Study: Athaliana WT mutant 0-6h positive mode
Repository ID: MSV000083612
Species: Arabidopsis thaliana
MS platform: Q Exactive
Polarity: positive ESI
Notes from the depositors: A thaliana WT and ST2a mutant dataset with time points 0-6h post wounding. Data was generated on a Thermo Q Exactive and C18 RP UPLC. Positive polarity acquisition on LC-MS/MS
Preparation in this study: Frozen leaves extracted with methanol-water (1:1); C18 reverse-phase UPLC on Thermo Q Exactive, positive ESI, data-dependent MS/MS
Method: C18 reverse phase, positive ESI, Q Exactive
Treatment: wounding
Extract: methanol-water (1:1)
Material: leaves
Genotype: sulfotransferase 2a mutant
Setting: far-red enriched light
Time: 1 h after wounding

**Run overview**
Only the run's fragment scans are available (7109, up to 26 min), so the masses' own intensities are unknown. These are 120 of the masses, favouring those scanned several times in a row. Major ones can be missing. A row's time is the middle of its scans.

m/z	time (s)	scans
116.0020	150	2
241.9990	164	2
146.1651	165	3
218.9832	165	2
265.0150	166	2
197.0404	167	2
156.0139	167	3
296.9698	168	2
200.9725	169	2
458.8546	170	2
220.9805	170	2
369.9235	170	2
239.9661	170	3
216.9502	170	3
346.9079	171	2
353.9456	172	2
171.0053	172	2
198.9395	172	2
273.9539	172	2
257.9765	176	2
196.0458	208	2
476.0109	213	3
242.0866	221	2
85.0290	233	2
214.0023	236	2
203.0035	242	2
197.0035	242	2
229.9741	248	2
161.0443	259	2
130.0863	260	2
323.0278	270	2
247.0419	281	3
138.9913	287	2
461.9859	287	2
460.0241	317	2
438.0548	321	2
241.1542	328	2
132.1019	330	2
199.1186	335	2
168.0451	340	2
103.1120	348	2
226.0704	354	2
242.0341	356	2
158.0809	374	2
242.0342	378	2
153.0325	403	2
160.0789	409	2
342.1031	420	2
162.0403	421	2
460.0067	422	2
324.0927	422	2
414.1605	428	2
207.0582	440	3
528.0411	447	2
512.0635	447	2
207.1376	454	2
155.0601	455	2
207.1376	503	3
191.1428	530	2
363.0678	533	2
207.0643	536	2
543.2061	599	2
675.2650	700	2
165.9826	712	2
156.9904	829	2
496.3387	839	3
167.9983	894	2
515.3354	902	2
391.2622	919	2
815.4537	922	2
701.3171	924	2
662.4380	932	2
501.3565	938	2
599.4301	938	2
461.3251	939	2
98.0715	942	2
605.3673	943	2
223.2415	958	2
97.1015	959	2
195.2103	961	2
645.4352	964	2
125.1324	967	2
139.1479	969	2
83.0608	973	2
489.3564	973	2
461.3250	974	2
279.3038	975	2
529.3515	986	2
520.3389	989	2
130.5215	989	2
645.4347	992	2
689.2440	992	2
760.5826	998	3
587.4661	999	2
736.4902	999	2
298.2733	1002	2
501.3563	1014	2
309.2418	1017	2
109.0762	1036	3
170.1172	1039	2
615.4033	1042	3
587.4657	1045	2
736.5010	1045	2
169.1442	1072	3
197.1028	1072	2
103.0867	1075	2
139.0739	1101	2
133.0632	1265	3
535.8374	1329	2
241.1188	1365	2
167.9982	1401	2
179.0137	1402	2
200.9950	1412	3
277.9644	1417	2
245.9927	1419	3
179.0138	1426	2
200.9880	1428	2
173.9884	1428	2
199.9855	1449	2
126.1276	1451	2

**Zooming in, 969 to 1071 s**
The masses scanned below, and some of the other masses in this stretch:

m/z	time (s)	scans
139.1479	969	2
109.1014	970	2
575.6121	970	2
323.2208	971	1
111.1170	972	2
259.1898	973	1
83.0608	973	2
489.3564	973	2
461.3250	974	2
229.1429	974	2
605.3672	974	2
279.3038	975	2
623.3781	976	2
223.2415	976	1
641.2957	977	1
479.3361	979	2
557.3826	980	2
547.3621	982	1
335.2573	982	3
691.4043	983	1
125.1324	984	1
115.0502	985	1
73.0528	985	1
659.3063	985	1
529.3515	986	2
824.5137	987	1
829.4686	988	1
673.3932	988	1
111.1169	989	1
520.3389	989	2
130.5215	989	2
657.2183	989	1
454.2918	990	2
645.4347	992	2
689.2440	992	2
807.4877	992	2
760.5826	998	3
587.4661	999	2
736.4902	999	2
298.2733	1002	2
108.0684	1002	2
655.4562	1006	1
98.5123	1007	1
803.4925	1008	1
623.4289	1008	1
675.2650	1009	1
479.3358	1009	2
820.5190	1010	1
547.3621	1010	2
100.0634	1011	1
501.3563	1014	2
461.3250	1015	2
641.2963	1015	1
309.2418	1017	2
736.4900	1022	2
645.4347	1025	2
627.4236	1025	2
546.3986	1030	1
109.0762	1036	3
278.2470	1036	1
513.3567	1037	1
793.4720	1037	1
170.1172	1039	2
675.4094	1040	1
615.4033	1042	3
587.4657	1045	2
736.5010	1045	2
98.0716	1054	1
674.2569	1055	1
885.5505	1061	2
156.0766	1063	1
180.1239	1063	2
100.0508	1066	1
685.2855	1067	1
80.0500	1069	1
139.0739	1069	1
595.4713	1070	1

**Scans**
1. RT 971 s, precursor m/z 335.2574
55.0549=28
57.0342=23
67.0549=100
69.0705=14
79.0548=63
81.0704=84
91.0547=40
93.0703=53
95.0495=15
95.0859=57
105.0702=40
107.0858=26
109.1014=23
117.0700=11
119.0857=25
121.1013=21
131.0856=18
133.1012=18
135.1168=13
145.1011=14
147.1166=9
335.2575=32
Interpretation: Fragment formulas: 81.0704 C6H9+, 79.0548 C6H7+, 67.0549 C5H7+. Ion formula C21H35O3+; adduct and structure open. Estimated probability 1.00.

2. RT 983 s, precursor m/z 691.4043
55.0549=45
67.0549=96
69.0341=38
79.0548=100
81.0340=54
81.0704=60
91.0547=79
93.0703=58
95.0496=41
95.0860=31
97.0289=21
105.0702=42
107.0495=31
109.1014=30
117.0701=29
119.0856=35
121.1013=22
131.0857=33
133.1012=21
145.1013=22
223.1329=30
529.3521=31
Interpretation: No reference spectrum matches. Tentative formulas, best first: C38H59O11+, score 0.71. Top candidate: [M+H]+ of C38H58O11. If C38H59O11+: fragments: 93.0703 C7H9+, 91.0547 C7H7+, 81.0704 C6H9+, 81.0340 C5H5O+, 79.0548 C6H7+, 67.0549 C5H7+.

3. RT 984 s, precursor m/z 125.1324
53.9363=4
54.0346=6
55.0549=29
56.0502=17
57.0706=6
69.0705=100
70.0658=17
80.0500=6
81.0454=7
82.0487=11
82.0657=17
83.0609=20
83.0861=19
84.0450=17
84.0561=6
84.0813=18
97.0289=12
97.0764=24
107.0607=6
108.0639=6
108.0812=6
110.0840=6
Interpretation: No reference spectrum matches. Formula: undetermined. Losses from the precursor: C3H6 to 83.0861, C4H8 to 69.0705. By mass alone: 83.0861 C6H11+, 69.0705 C5H9+, 57.0706 C4H9+, 55.0549 C4H7+.

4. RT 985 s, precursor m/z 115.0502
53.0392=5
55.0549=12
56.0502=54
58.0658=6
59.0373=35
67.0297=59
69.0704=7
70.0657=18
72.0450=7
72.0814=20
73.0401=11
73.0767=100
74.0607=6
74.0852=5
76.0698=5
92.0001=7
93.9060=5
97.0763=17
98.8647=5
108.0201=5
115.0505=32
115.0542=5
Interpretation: Fragments: 73.0401 C2H5N2O+, 72.0450 C3H6NO+, 67.0297 C3H3N2+, 56.0502 C3H6N+. Tentative composition C4H7N2O2+.

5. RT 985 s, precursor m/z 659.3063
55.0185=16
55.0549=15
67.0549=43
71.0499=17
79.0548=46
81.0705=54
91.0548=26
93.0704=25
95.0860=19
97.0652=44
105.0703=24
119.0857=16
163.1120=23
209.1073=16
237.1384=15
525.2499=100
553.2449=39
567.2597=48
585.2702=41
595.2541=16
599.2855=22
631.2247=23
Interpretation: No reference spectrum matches. Tentative formulas, best first: C35H47O12+, score 0.56. Top candidate: [M+H]+ of C35H46O12. If C35H47O12+: peaks explained: 567.2597 C32H39O9+, 525.2499 C30H37O8+, 81.0705 C6H9+, 79.0548 C6H7+.

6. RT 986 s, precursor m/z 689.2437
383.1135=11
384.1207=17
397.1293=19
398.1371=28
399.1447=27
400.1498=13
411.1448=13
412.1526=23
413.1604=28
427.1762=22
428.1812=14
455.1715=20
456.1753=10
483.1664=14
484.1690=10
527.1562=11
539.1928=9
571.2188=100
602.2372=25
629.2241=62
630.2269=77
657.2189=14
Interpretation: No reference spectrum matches. Formula: undetermined. Losses from the precursor: CH4O to 657.2189, C2H4O2 to 629.2241.

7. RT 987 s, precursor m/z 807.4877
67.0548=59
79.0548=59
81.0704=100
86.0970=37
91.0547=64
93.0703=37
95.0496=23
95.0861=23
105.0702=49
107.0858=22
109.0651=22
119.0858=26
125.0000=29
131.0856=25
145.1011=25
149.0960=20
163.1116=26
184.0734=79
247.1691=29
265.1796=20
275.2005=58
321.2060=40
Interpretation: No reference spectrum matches. Formula: undetermined. By mass alone: 105.0702 C8H9+, 91.0547 C7H7+, 81.0704 C6H9+, 79.0548 C6H7+, 67.0548 C5H7+. Possible markers: 91.0547 (benzyl or tropylium).

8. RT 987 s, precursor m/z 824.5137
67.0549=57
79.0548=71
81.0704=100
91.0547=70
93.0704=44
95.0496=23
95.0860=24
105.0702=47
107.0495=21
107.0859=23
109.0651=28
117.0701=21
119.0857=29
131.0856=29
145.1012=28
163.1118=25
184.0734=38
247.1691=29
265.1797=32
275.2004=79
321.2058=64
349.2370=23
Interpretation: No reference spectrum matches. Formula: undetermined. By mass alone: 105.0702 C8H9+, 91.0547 C7H7+, 81.0704 C6H9+, 79.0548 C6H7+, 67.0549 C5H7+. Possible markers: 91.0547 (benzyl or tropylium).

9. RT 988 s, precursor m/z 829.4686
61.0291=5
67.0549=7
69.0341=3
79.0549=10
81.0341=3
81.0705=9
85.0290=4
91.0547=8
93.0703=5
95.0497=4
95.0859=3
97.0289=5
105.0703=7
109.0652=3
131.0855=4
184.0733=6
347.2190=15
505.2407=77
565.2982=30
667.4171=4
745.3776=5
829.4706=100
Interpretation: Fragment formulas: 565.2982 C28H46NaO10+, 505.2407 C25H38NaO9+, 347.2190 C19H32NaO4+, 79.0549 C6H7+. Likely formula C44H70O13 ([M+Na]+, ion C44H70NaO13+). Estimated probability 0.76.

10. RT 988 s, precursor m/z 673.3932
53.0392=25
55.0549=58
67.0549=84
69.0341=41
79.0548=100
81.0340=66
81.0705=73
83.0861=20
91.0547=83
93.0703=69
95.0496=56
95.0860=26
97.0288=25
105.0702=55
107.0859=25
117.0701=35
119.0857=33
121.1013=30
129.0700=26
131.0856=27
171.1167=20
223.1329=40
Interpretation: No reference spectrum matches. Tentative formulas, best first: C38H57O10+, score 0.67. Top candidate: [M+H]+ of C38H56O10. If C38H57O10+: assigned product ions: 91.0547 C7H7+, 81.0705 C6H9+, 79.0548 C6H7+, 67.0549 C5H7+.

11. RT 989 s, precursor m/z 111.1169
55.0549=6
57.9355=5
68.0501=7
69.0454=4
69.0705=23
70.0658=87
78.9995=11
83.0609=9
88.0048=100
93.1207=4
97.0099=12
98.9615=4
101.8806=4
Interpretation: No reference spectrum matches. Formula: undetermined. Losses from the precursor: C3H6 to 69.0705. By mass alone: 69.0705 C5H9+, 55.0549 C4H7+.

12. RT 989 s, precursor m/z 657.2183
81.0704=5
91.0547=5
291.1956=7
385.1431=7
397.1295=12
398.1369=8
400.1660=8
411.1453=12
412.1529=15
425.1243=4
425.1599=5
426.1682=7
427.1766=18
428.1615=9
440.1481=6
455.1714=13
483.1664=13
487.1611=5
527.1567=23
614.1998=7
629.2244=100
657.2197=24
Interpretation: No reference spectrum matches. Tentative formulas, best first: C33H37O14+, score 0.35. By mass alone: 91.0547 C7H7+.

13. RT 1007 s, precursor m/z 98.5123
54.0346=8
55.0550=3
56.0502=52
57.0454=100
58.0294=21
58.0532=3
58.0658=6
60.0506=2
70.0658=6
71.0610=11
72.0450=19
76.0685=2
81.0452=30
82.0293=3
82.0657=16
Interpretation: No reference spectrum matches. Formula: undetermined.

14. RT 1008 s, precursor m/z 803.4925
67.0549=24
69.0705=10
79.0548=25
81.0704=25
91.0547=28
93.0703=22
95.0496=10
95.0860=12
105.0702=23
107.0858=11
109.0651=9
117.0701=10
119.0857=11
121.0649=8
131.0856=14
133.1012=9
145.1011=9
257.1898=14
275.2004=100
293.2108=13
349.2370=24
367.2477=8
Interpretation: Tentative composition C45H71O12+. This ion alone may not settle the call. Estimated probability 0.68.

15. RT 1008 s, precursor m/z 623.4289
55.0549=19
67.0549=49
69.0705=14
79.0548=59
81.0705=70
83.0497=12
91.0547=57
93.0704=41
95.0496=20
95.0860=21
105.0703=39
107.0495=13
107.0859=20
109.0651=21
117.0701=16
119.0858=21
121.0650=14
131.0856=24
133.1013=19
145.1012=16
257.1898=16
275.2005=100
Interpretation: Tentative composition C39H59O6+. This ion alone may not settle the call. Estimated probability 0.69.

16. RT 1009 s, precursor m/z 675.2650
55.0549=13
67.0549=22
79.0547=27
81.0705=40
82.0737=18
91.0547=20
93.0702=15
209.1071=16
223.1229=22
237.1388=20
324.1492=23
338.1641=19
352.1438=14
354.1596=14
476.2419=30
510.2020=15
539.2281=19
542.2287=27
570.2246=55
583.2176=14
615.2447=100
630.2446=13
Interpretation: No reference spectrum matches. Formula: undetermined. Losses from the precursor: CH3NO to 630.2446. By mass alone: 93.0702 C7H9+, 91.0547 C7H7+, 81.0705 C6H9+, 79.0547 C6H7+, 67.0549 C5H7+. Possible markers: 91.0547 (benzyl or tropylium).

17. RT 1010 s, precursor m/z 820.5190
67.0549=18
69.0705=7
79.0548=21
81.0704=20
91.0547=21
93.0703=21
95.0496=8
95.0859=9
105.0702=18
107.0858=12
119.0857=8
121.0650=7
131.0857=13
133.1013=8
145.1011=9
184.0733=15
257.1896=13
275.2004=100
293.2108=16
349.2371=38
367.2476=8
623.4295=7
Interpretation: Fragment formulas: 349.2371 C21H33O4+, 275.2004 C18H27O2+, 93.0703 C7H9+, 91.0547 C7H7+, 81.0704 C6H9+, 79.0548 C6H7+. Tentatively arabidopside B, CCC=CCC1C(=O)C=CC1CCCCCCCC(=O)OCC(COC1OC(CO)C(O)C(O)C1O)OC(=O)CCCCCCCC1C=CC(=O)C1CC=CCC or a related isomer (C45H70O12, [M+NH4]+). Estimated probability 0.52.
Chance of each structure for C45H70O12 [M+NH4]+: arabidopside B, CCC=CCC1C(=O)C=CC1CCCCCCCC(=O)OCC(COC1OC(CO)C(O)C(O)C1O)OC(=O)CCCCCCCC1C=CC(=O)C1CC=CCC: 30%; not listed: 70%

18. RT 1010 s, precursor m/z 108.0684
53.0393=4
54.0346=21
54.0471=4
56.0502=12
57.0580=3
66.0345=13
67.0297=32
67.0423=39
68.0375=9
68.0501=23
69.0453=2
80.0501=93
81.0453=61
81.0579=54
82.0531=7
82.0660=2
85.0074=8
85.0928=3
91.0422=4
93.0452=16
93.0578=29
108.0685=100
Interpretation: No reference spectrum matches. Formula: undetermined. Losses from the precursor: HCN to 81.0579. By mass alone: 81.0453 C4H5N2+, 80.0501 C5H6N+, 68.0501 C4H6N+, 67.0297 C3H3N2+, 54.0346 C3H4N+.

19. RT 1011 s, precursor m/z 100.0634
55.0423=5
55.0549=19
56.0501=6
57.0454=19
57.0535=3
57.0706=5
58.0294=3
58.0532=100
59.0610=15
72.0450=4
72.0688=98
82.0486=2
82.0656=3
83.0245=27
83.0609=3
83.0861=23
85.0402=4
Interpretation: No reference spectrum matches. Formula: undetermined. Losses from the precursor: CO to 72.0688, C2H2O to 58.0532. By mass alone: 59.0610 C2H7N2+, 57.0454 C2H5N2+, 56.0501 C3H6N+, 55.0549 C4H7+.

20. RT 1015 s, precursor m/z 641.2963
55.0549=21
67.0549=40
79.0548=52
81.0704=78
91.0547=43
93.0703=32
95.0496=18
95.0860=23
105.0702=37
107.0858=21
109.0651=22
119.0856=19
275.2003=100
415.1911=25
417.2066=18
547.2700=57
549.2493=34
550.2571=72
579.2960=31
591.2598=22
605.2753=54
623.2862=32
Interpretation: Likely formula C36H40N4O7 ([M+H]+, ion C36H41N4O7+). This scan alone may not settle the call. Estimated probability 0.86.

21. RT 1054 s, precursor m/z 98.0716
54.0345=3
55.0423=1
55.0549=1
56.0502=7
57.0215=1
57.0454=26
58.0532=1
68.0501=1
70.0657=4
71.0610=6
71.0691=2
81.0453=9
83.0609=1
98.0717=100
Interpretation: Assigned ions: 81.0453 C4H5N2+, 57.0454 C2H5N2+, 56.0502 C3H6N+. Tentative composition C4H8N3+. Estimated probability 0.90.

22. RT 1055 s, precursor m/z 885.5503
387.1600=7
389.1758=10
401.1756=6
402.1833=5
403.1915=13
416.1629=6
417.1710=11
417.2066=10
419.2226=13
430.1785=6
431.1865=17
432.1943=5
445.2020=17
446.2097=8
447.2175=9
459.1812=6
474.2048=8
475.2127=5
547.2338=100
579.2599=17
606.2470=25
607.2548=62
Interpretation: Peaks explained: 607.2548 C35H35N4O6+, 547.2338 C33H31N4O4+. Tentatively Pheophytin-b, C=Cc1c(C)c2cc3nc(c4c5[nH]c(cc6nc(cc1[nH]2)C(C=O)=C6CC)c(C)c5C(=O)C4C(=O)OC)C(CCC(=O)OCC=C(C)CCCC(C)CCCC(C)CCCC(C)C)C3C or a related isomer (C55H72N4O6, [M+H]+). Estimated probability 0.50. Class: Tetrapyrroles and derivatives.

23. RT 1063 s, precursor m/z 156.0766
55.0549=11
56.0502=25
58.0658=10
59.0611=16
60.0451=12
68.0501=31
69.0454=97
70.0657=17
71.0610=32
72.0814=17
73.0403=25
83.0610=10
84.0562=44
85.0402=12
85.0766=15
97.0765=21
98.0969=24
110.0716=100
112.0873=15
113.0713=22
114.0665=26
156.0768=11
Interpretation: Fragment formulas: 110.0716 C5H8N3+, 84.0562 C3H6N3+, 69.0454 C3H5N2+. Likely formula C6H9N3O2 ([M+H]+, ion C6H10N3O2+). Estimated probability 0.86.
Chance of each structure for C6H9N3O2 [M+H]+: histidine, NC(Cc1c[nH]cn1)C(=O)O: 13%; 3-(1-Pyrazolyl)-alanine, NC(Cn1cccn1)C(=O)O: 7%; 2-(pyrazol-1-ylamino)propanoic acid, CC(Nn1cccn1)C(=O)O: 7%; not listed: 73%

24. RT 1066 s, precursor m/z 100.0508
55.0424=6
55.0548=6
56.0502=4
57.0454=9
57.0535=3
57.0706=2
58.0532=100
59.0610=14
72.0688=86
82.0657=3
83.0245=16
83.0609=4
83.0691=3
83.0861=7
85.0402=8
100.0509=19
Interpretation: Tentative composition C3H6N3O+. Possibly formed in the source. Estimated probability 0.87.

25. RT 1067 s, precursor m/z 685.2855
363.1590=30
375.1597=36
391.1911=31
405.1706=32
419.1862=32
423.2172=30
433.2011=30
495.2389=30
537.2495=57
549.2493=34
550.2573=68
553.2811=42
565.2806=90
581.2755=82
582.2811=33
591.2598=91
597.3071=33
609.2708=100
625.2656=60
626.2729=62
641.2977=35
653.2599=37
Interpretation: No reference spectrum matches. Tentative formulas, best first: C36H45O13+, score 0.66. Top candidate: [M+H]+ of C36H44O13. If C36H45O13+: peaks explained: 609.2708 C34H41O10+, 591.2598 C34H39O9+. Losses from the precursor: CO2 to 641.2977, C2H4O2 to 625.2656.

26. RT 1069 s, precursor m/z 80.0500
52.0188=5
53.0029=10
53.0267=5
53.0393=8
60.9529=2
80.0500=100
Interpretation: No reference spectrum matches. Formula: undetermined. Losses from the precursor: HCN to 53.0393, C2H4 to 52.0188. By mass alone: 53.0393 C4H5+, 52.0188 C3H2N+.

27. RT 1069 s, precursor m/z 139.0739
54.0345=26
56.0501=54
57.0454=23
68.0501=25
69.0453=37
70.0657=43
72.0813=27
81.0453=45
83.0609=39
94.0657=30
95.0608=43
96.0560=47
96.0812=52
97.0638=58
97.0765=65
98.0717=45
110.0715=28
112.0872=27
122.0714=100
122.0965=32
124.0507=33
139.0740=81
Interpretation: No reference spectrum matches. Formula: undetermined. Losses from the precursor: C2H2O to 97.0638. By mass alone: 122.0714 C6H8N3+, 98.0717 C4H8N3+, 97.0765 C5H9N2+, 96.0560 C4H6N3+, 81.0453 C4H5N2+.

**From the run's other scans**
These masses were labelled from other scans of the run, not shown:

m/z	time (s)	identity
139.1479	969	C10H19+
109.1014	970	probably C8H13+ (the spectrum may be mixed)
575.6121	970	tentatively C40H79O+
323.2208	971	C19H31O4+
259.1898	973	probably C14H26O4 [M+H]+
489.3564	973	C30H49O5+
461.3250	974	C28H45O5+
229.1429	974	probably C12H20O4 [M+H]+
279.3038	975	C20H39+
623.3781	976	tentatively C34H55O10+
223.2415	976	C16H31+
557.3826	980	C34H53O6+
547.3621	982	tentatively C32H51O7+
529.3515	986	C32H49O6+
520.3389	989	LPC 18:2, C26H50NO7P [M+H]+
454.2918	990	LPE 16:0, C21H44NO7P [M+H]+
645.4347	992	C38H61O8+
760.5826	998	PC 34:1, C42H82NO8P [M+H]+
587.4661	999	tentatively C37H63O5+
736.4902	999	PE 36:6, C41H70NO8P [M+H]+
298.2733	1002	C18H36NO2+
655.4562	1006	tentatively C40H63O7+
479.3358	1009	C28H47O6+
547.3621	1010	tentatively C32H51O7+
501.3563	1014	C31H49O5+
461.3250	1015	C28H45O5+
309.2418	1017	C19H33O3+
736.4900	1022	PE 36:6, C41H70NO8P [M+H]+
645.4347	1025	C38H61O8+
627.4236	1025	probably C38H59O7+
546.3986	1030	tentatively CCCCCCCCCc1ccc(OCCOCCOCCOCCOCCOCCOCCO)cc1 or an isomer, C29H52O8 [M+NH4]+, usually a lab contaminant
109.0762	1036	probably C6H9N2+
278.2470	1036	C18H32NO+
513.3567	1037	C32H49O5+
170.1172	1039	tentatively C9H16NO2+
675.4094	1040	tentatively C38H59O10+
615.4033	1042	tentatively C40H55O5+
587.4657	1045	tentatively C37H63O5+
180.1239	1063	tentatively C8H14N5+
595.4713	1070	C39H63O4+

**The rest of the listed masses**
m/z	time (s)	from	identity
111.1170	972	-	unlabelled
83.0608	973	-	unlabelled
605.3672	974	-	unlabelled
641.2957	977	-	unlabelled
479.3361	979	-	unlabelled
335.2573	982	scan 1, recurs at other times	C21H35O3+ (perhaps background, or a peak's tail)
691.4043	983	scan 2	unlabelled
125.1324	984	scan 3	unlabelled
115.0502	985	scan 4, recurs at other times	tentatively C4H7N2O2+ (perhaps background, or a peak's tail)
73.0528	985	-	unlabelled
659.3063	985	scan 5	unlabelled
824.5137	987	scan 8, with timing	probably [M+NH4]+ of the molecule that gives 829.4686 (C44H70O13)
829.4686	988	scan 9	probably C44H70O13 [M+Na]+
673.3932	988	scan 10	unlabelled
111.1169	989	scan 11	unlabelled
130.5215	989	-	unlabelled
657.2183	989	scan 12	unlabelled
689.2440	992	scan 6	unlabelled
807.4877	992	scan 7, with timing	probably [M+H]+ of the molecule that gives 829.4686 (C44H70O13)
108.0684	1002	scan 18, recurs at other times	unlabelled (perhaps background, or a peak's tail)
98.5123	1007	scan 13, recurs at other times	unlabelled (perhaps background, or a peak's tail)
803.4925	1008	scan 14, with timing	probably [M+H]+ of the molecule that gives 820.5190 (tentatively arabidopside B or an isomer)
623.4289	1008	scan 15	tentatively C39H59O6+
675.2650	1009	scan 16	unlabelled
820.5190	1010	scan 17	tentatively arabidopside B or an isomer, C45H70O12 [M+NH4]+
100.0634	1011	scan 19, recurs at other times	unlabelled (perhaps background, or a peak's tail)
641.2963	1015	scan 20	probably C36H40N4O7 [M+H]+
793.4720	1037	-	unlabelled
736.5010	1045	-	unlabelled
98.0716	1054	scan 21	tentatively C4H8N3+
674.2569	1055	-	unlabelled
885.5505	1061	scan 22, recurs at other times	tentatively Pheophytin-b or an isomer, C55H72N4O6 [M+H]+ (perhaps background, or a peak's tail)
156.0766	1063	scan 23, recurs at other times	probably C6H9N3O2 [M+H]+ (perhaps background, or a peak's tail)
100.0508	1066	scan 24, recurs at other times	tentatively C3H6N3O+ (perhaps background, or a peak's tail)
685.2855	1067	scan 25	unlabelled
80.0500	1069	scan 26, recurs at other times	unlabelled (perhaps background, or a peak's tail)
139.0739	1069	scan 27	unlabelled

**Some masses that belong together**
- At 988 s, 3 masses probably come from one molecule, C44H70O13: 829.4686 [M+Na]+, 807.4877 [M+H]+ and 824.5137 [M+NH4]+.
- At 1010 s, 2 masses probably come from one molecule, tentatively arabidopside B or an isomer (C45H70O12): 820.5190 [M+NH4]+ and 803.4925 [M+H]+.